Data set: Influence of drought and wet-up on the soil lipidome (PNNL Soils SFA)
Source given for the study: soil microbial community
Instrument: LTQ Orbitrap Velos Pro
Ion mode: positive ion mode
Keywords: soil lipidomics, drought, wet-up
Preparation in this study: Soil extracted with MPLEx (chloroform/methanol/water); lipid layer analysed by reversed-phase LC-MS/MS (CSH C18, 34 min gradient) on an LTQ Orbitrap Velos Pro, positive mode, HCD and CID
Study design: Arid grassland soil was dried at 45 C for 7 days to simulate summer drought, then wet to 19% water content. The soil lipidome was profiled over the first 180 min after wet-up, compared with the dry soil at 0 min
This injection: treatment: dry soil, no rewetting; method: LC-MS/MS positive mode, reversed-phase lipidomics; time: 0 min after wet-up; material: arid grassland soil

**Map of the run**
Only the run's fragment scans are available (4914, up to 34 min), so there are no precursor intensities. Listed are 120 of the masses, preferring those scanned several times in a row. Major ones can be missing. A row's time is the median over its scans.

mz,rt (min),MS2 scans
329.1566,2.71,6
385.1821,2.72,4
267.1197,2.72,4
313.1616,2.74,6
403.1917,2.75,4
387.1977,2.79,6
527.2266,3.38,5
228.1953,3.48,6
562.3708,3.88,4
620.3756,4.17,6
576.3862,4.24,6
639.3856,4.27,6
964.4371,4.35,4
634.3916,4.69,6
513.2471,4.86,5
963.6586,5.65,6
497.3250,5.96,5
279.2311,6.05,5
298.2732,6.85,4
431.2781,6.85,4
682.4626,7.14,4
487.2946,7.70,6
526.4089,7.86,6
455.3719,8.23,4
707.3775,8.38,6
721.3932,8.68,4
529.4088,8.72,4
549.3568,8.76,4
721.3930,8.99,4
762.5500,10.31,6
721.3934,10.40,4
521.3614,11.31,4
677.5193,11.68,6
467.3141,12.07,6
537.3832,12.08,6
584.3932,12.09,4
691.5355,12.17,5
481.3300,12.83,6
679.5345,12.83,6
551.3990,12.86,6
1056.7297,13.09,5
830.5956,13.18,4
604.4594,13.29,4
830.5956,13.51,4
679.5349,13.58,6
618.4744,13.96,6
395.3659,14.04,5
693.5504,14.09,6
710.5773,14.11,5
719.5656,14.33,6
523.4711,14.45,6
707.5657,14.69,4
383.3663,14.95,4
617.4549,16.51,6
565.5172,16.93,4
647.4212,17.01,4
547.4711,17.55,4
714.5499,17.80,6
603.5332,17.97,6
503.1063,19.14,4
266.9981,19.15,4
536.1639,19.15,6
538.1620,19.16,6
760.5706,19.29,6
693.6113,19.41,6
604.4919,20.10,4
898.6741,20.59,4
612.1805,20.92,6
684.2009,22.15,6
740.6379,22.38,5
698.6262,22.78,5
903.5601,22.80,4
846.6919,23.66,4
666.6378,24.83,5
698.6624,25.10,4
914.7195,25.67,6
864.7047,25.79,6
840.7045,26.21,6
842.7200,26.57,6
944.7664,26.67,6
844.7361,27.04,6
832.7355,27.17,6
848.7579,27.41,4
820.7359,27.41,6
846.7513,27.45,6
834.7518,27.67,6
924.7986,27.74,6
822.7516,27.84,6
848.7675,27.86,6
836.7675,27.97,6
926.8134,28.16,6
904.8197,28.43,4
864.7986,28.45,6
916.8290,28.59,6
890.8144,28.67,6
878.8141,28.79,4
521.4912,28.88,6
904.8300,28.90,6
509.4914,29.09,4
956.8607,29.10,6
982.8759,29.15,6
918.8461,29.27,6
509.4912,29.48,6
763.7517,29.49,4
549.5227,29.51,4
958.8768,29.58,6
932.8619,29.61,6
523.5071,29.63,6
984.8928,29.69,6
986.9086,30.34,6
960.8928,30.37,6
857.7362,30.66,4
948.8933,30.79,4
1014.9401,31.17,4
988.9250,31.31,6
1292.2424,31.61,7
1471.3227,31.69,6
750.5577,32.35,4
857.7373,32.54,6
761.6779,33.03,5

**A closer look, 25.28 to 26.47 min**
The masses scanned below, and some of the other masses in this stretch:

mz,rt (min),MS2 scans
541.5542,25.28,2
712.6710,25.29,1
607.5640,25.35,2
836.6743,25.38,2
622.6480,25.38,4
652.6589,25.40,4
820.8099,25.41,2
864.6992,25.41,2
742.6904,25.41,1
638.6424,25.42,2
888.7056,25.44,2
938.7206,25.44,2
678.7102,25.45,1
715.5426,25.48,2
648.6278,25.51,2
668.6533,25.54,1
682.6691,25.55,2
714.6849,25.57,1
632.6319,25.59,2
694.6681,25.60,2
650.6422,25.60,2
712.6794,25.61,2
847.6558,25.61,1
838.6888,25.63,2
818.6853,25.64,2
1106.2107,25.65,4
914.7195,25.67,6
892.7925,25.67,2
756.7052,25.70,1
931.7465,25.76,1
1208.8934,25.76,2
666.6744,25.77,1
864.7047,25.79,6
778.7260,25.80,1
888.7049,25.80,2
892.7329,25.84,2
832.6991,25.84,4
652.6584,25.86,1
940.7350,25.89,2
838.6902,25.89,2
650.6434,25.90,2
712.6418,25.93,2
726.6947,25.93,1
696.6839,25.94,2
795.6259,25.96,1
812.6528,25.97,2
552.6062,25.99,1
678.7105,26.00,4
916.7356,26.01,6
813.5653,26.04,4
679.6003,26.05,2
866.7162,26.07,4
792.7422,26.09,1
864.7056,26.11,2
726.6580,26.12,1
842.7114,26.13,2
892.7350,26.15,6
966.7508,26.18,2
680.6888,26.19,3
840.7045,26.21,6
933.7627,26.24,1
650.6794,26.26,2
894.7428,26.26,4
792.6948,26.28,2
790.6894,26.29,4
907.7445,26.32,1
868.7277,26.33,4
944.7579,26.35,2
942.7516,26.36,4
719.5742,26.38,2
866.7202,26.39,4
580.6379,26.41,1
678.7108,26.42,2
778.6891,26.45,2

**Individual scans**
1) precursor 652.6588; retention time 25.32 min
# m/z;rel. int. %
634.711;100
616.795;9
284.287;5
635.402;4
Ion formula probably C42H86NO3+. Much of the strong signal is not assigned to this ion.

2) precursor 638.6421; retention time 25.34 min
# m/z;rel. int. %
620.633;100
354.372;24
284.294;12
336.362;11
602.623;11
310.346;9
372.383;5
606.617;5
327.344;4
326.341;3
Probably Cer 41:0;O2, C41H83NO3, as [M+H]+.
Annotated peaks:
284.294 C18H38NO+
310.346 C21H44N+
336.362 C23H46N+
354.372 C23H48NO+
372.383 C23H50NO2+
602.623 C41H80NO+ (2 H2O lost)
606.617 C40H80NO2+ (CH4O lost)
620.633 C41H82NO2+ (H2O lost)

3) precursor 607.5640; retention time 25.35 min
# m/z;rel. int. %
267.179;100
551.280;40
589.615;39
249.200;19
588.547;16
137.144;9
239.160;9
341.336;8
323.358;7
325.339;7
The ion is C39H75O4+. This scan alone may not settle the call.

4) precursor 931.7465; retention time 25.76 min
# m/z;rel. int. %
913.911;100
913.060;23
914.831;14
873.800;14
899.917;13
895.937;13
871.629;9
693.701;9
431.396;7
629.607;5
Ion formula probably C59H99N2O6+. This ion alone may not settle the call.

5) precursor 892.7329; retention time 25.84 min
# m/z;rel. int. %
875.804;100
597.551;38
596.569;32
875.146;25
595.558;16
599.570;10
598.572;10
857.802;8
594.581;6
Ion formula probably C57H98NO6+. Much of the strong signal is not assigned to this ion.

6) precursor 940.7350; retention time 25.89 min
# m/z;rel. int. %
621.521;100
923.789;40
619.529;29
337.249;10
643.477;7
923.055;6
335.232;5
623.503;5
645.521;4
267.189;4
Ion formula probably C61H98NO6+.
Annotated peaks:
619.529 C39H71O5+
621.521 C42H69O3+
623.503 C41H67O4+
645.521 C44H69O3+

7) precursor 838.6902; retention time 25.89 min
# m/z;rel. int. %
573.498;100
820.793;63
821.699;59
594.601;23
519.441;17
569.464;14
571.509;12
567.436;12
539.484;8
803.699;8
Ion formula probably C53H92NO6+.

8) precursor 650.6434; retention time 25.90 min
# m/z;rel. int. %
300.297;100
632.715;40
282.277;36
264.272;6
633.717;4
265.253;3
Ion formula probably C42H84NO3+.

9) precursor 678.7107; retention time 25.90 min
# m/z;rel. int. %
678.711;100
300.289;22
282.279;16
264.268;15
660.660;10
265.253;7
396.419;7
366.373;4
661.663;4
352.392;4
Ion formula probably C45H92NO2+. This scan alone may not settle the call.
Annotated peaks:
264.268 C18H34N+
265.253 C18H33O+
282.279 C18H36NO+
300.289 C18H38NO2+
352.392 C24H50N+
366.373 C24H48NO+
396.419 C26H54NO+
678.711 precursor

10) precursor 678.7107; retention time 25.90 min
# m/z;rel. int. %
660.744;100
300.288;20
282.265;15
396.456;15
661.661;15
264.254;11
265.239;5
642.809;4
Ion formula probably C45H92NO2+. This scan alone may not settle the call.

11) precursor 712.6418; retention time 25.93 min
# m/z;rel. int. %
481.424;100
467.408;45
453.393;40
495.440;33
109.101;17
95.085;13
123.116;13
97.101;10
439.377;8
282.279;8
Lipid: TG 40:0 (C43H82O6, [M+NH4]+).
Annotated peaks:
95.085 C7H11+
97.101 C7H13+
109.101 C8H13+
123.116 C9H15+
282.279 C18H36NO+
439.377 C27H51O4+
453.393 C28H53O4+
467.408 C29H55O4+
481.424 C30H57O4+
495.440 C31H59O4+

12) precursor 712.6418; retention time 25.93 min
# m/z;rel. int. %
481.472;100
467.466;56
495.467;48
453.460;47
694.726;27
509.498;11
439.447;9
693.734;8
The ion is C43H86NO6+. This scan alone may not settle the call.

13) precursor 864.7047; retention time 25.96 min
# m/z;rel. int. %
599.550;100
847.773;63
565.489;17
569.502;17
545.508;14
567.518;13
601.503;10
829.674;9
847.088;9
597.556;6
Ion formula probably C55H94NO6+.

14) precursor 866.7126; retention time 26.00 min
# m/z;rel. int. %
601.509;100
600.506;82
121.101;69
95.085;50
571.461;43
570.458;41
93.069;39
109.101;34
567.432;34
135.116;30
Ion formula probably C55H94NO6+. The selected precursor is its M+2 isotope peak.

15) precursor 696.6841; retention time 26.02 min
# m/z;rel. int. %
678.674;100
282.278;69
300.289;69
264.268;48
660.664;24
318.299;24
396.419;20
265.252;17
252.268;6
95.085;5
A weak lead: Cer 44:0;O3, C44H89NO4, [M+H]+.
Annotated peaks:
95.085 C7H11+
252.268 C17H34N+
264.268 C18H34N+
265.252 C18H33O+
282.278 C18H36NO+
300.289 C18H38NO2+
318.299 C18H40NO3+
396.419 C26H54NO+
660.664 C44H86NO2+ (2 H2O lost)
678.674 C44H88NO3+ (H2O lost)

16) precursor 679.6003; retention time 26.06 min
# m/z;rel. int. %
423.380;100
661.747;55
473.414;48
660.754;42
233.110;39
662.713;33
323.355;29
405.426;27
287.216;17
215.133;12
Ion formula probably C46H79O3+. This scan alone may not settle the call.

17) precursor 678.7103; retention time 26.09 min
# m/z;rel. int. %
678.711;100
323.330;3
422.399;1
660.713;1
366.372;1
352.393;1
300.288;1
Ion formula probably C45H92NO2+. This scan alone may not settle the call.
Annotated peaks:
300.288 C18H38NO2+
323.330 C22H43O+
352.393 C24H50N+
366.372 C24H48NO+
678.711 precursor

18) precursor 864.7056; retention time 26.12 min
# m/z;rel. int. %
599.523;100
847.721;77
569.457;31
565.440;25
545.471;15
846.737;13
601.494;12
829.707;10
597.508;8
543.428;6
Ion formula probably C55H94NO6+.
Annotated peaks:
545.471 C39H61O+
569.457 C37H61O4+
597.508 C36H69O6+
599.523 C36H71O6+
601.494 C42H65O2+

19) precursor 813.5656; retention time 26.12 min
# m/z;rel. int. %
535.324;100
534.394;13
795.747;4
Ion C53H73N4O3+, likely [M+H]+ of C53H72N4O3; structure open. This scan alone may not settle the call.
Annotated peaks:
534.394 C35H52NO3+
535.324 C40H41N+•
Chance of each structure for C53H72N4O3 [M+H]+:
C=CC1=C(C)C2=NC1=CC1=NC(=CC3=C(C)C4=C(O)CC(=C5NC(=C2)C(C)C5CCC(=O)OCC=C(C)CCCC(C)CCCC(C)CCCC(C)C)C4=N3)C(CC)=C1C 0.33
none of these 0.67

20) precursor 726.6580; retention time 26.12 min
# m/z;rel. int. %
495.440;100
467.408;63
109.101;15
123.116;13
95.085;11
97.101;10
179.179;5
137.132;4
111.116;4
Level 3: TG 41:0 | C44H84O6 | [M+NH4]+.
Annotated peaks:
95.085 C7H11+
97.101 C7H13+
109.101 C8H13+
123.116 C9H15+
179.179 C13H23+
467.408 C29H55O4+
495.440 C31H59O4+

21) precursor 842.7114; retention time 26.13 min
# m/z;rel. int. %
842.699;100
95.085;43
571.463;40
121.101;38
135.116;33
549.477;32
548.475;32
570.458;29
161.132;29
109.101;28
Ion formula probably C53H94NO6+. The selected precursor is its M+2 isotope peak.

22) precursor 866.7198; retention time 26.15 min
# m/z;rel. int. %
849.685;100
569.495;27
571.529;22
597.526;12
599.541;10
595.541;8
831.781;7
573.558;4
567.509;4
Ion formula probably C55H96NO6+.

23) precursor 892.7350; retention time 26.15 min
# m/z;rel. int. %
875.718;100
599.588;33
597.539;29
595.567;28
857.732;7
Ion formula probably C57H98NO6+.

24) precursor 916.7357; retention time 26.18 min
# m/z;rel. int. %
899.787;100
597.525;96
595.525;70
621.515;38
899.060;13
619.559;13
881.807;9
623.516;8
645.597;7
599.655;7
Ion formula probably C59H98NO6+. Likely class: Glycerolipids.
Annotated peaks:
595.525 C44H67+
623.516 C45H67O+
645.597 C46H77O+

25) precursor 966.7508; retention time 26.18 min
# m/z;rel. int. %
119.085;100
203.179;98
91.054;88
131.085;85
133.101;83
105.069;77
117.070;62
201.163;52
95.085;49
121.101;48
Lipid: TG 60:13 (C63H96O6, [M+NH4]+). Sum composition; the individual chains are not resolved.
Annotated peaks:
91.054 C7H7+
95.085 C7H11+
105.069 C8H9+
117.070 C9H9+
119.085 C9H11+
121.101 C9H13+
131.085 C10H11+
133.101 C10H13+
201.163 C15H21+
203.179 C15H23+

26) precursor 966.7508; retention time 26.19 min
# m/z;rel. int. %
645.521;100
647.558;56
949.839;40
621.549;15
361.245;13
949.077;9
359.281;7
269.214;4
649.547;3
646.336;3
Ion formula probably C63H100NO6+.
Annotated peaks:
621.549 C42H71NO2+•
645.521 C44H69O3+
647.558 C41H75O5+

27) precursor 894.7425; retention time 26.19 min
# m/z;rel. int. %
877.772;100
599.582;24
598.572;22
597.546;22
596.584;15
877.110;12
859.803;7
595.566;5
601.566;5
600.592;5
Ion formula probably C57H98NO6+. The selected precursor is its M+2 isotope peak.

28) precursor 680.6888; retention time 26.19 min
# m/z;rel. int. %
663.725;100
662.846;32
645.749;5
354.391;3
Reads as inorganic or metal-containing ion.

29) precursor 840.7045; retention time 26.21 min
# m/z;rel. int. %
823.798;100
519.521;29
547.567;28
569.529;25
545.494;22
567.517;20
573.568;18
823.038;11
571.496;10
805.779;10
Ion formula probably C53H94NO6+.

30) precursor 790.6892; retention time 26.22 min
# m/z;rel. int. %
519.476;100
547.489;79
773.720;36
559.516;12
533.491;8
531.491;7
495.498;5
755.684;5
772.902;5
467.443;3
Ion formula probably C49H92NO6+.
Annotated peaks:
519.476 C34H63O3+
533.491 C35H65O3+
547.489 C32H67O6+

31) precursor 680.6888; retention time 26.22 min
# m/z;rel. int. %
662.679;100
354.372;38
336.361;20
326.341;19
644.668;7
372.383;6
Probably Cer 44:0;O2, C44H89NO3, as [M+H]+.
Annotated peaks:
326.341 C21H44NO+
336.361 C23H46N+
354.372 C23H48NO+
372.383 C23H50NO2+
644.668 C44H86NO+ (2 H2O lost)
662.679 C44H88NO2+ (H2O lost)

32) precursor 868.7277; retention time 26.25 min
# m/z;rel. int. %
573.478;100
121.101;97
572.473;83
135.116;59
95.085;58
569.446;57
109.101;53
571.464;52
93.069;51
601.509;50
Ion formula probably C55H96NO6+. The selected precursor is its M+2 isotope peak.

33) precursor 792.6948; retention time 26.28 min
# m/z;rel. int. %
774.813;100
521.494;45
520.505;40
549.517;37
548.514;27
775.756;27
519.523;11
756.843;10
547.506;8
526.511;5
Ion formula probably C49H92NO6+. The selected precursor is its M+2 isotope peak.

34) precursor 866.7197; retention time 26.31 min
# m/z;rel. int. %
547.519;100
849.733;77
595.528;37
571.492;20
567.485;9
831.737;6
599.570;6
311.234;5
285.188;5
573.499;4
Ion formula probably C55H96NO6+.

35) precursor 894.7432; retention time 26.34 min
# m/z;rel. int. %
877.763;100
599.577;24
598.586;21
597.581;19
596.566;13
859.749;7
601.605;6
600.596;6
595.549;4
Ion formula probably C57H98NO6+. The selected precursor is its M+2 isotope peak.

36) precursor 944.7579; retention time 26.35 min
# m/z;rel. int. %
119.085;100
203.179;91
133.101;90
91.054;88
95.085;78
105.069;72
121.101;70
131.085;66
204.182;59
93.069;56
Ion formula probably C61H100NO6+.

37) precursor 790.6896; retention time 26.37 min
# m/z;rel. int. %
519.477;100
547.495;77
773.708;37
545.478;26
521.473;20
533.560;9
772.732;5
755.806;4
The ion is C49H92NO6+. Likely class: Glycerolipids. This scan alone may not settle the call.
Annotated peaks:
519.477 C34H63O3+
545.478 C32H65O6+
547.495 C35H65NO3+•

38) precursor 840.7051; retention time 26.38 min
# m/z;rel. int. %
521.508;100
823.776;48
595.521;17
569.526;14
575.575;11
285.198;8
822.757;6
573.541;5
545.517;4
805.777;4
Ion formula probably C53H94NO6+.
Annotated peaks:
521.508 C38H65+
569.526 C39H69O2+
575.575 C39H75O2+

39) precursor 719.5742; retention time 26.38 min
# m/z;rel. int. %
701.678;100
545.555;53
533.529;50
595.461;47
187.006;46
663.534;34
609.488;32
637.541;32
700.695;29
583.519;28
The ion is C51H75O2+. This scan alone may not settle the call.

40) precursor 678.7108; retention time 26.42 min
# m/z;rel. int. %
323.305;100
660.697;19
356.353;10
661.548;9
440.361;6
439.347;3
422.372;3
Ion formula probably C45H92NO2+. This scan alone may not settle the call.

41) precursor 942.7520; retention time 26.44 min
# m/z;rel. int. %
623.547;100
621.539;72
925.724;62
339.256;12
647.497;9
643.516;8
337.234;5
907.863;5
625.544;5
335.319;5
Ion formula probably C61H100NO6+.
Annotated peaks:
339.256 C23H33NO+•
621.539 C46H69+
925.724 C61H97O6+ (NH3 lost)

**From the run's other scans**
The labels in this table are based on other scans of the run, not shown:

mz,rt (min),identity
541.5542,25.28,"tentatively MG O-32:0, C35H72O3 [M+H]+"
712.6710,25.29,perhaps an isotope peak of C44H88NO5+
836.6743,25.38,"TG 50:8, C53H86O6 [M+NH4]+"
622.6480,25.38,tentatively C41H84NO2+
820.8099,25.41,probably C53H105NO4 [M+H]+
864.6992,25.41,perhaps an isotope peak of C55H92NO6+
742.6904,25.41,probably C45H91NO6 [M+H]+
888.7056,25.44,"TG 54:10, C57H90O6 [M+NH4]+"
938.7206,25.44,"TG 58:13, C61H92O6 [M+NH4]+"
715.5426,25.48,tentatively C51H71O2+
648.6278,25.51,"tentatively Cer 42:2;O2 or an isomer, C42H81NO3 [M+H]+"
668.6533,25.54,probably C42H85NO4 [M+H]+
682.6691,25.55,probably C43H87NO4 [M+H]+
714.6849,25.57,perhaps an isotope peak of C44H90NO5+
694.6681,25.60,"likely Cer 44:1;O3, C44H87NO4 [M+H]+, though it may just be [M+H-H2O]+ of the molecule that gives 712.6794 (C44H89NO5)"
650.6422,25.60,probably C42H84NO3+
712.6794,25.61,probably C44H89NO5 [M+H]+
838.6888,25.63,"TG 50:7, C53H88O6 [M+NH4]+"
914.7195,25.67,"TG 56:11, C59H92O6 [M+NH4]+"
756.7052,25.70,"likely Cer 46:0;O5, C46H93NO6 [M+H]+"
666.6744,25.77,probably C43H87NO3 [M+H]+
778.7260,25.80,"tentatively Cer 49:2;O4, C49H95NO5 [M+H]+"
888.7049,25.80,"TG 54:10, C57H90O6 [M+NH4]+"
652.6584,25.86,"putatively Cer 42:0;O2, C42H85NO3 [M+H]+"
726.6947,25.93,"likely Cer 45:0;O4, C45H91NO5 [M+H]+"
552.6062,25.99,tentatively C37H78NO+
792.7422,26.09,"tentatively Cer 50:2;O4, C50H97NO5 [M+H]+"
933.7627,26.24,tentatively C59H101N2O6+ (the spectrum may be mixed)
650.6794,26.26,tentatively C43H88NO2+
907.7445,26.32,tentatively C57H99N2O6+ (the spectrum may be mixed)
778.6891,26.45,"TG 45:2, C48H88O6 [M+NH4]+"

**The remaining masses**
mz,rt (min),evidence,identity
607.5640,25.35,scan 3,probably C39H75O4+
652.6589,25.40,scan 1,tentatively C42H86NO3+ (the spectrum may be mixed)
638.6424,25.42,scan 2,"likely Cer 41:0;O2, C41H83NO3 [M+H]+"
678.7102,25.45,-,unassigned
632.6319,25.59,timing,probably [M+H-2H2O]+ of the molecule that gives 668.6533 (C42H85NO4)
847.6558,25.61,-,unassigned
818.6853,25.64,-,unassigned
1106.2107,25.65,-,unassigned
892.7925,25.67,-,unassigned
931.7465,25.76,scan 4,tentatively C59H99N2O6+
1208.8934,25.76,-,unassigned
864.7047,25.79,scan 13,tentatively C55H94NO6+
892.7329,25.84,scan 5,tentatively C57H98NO6+ (the spectrum may be mixed)
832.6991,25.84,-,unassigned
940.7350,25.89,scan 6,tentatively C61H98NO6+
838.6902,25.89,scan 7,tentatively C53H92NO6+
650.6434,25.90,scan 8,tentatively C42H84NO3+
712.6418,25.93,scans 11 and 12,"TG 40:0, C43H82O6 [M+NH4]+"
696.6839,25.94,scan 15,"tentatively Cer 44:0;O3, C44H89NO4 [M+H]+"
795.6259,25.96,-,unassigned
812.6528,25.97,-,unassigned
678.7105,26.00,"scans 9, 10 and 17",tentatively C45H92NO2+
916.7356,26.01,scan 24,tentatively C59H98NO6+
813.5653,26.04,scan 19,probably C53H72N4O3 [M+H]+
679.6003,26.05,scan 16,tentatively C46H79O3+
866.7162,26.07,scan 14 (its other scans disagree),perhaps an isotope peak of C55H94NO6+
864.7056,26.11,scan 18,tentatively C55H94NO6+
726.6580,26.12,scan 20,"TG 41:0, C44H84O6 [M+NH4]+"
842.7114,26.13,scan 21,perhaps an isotope peak of C53H94NO6+
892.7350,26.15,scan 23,tentatively C57H98NO6+
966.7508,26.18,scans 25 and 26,"TG 60:13, C63H96O6 [M+NH4]+"
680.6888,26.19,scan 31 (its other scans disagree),"likely Cer 44:0;O2, C44H89NO3 [M+H]+"
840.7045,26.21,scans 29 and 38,tentatively C53H94NO6+
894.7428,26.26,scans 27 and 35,perhaps an isotope peak of C57H98NO6+
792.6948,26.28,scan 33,perhaps an isotope peak of C49H92NO6+
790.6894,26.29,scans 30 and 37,tentatively C49H92NO6+
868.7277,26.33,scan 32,perhaps an isotope peak of C55H96NO6+
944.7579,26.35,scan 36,perhaps an isotope peak of C61H100NO6+
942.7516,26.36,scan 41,tentatively C61H100NO6+
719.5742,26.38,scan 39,probably C51H75O2+
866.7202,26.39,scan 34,tentatively C55H96NO6+
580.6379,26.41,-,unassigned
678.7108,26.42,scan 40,tentatively C45H92NO2+

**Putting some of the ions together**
- At 25.54 min, 2 masses probably come from one molecule, C42H85NO4: 668.6533 [M+H]+ and 632.6319 [M+H-2H2O]+.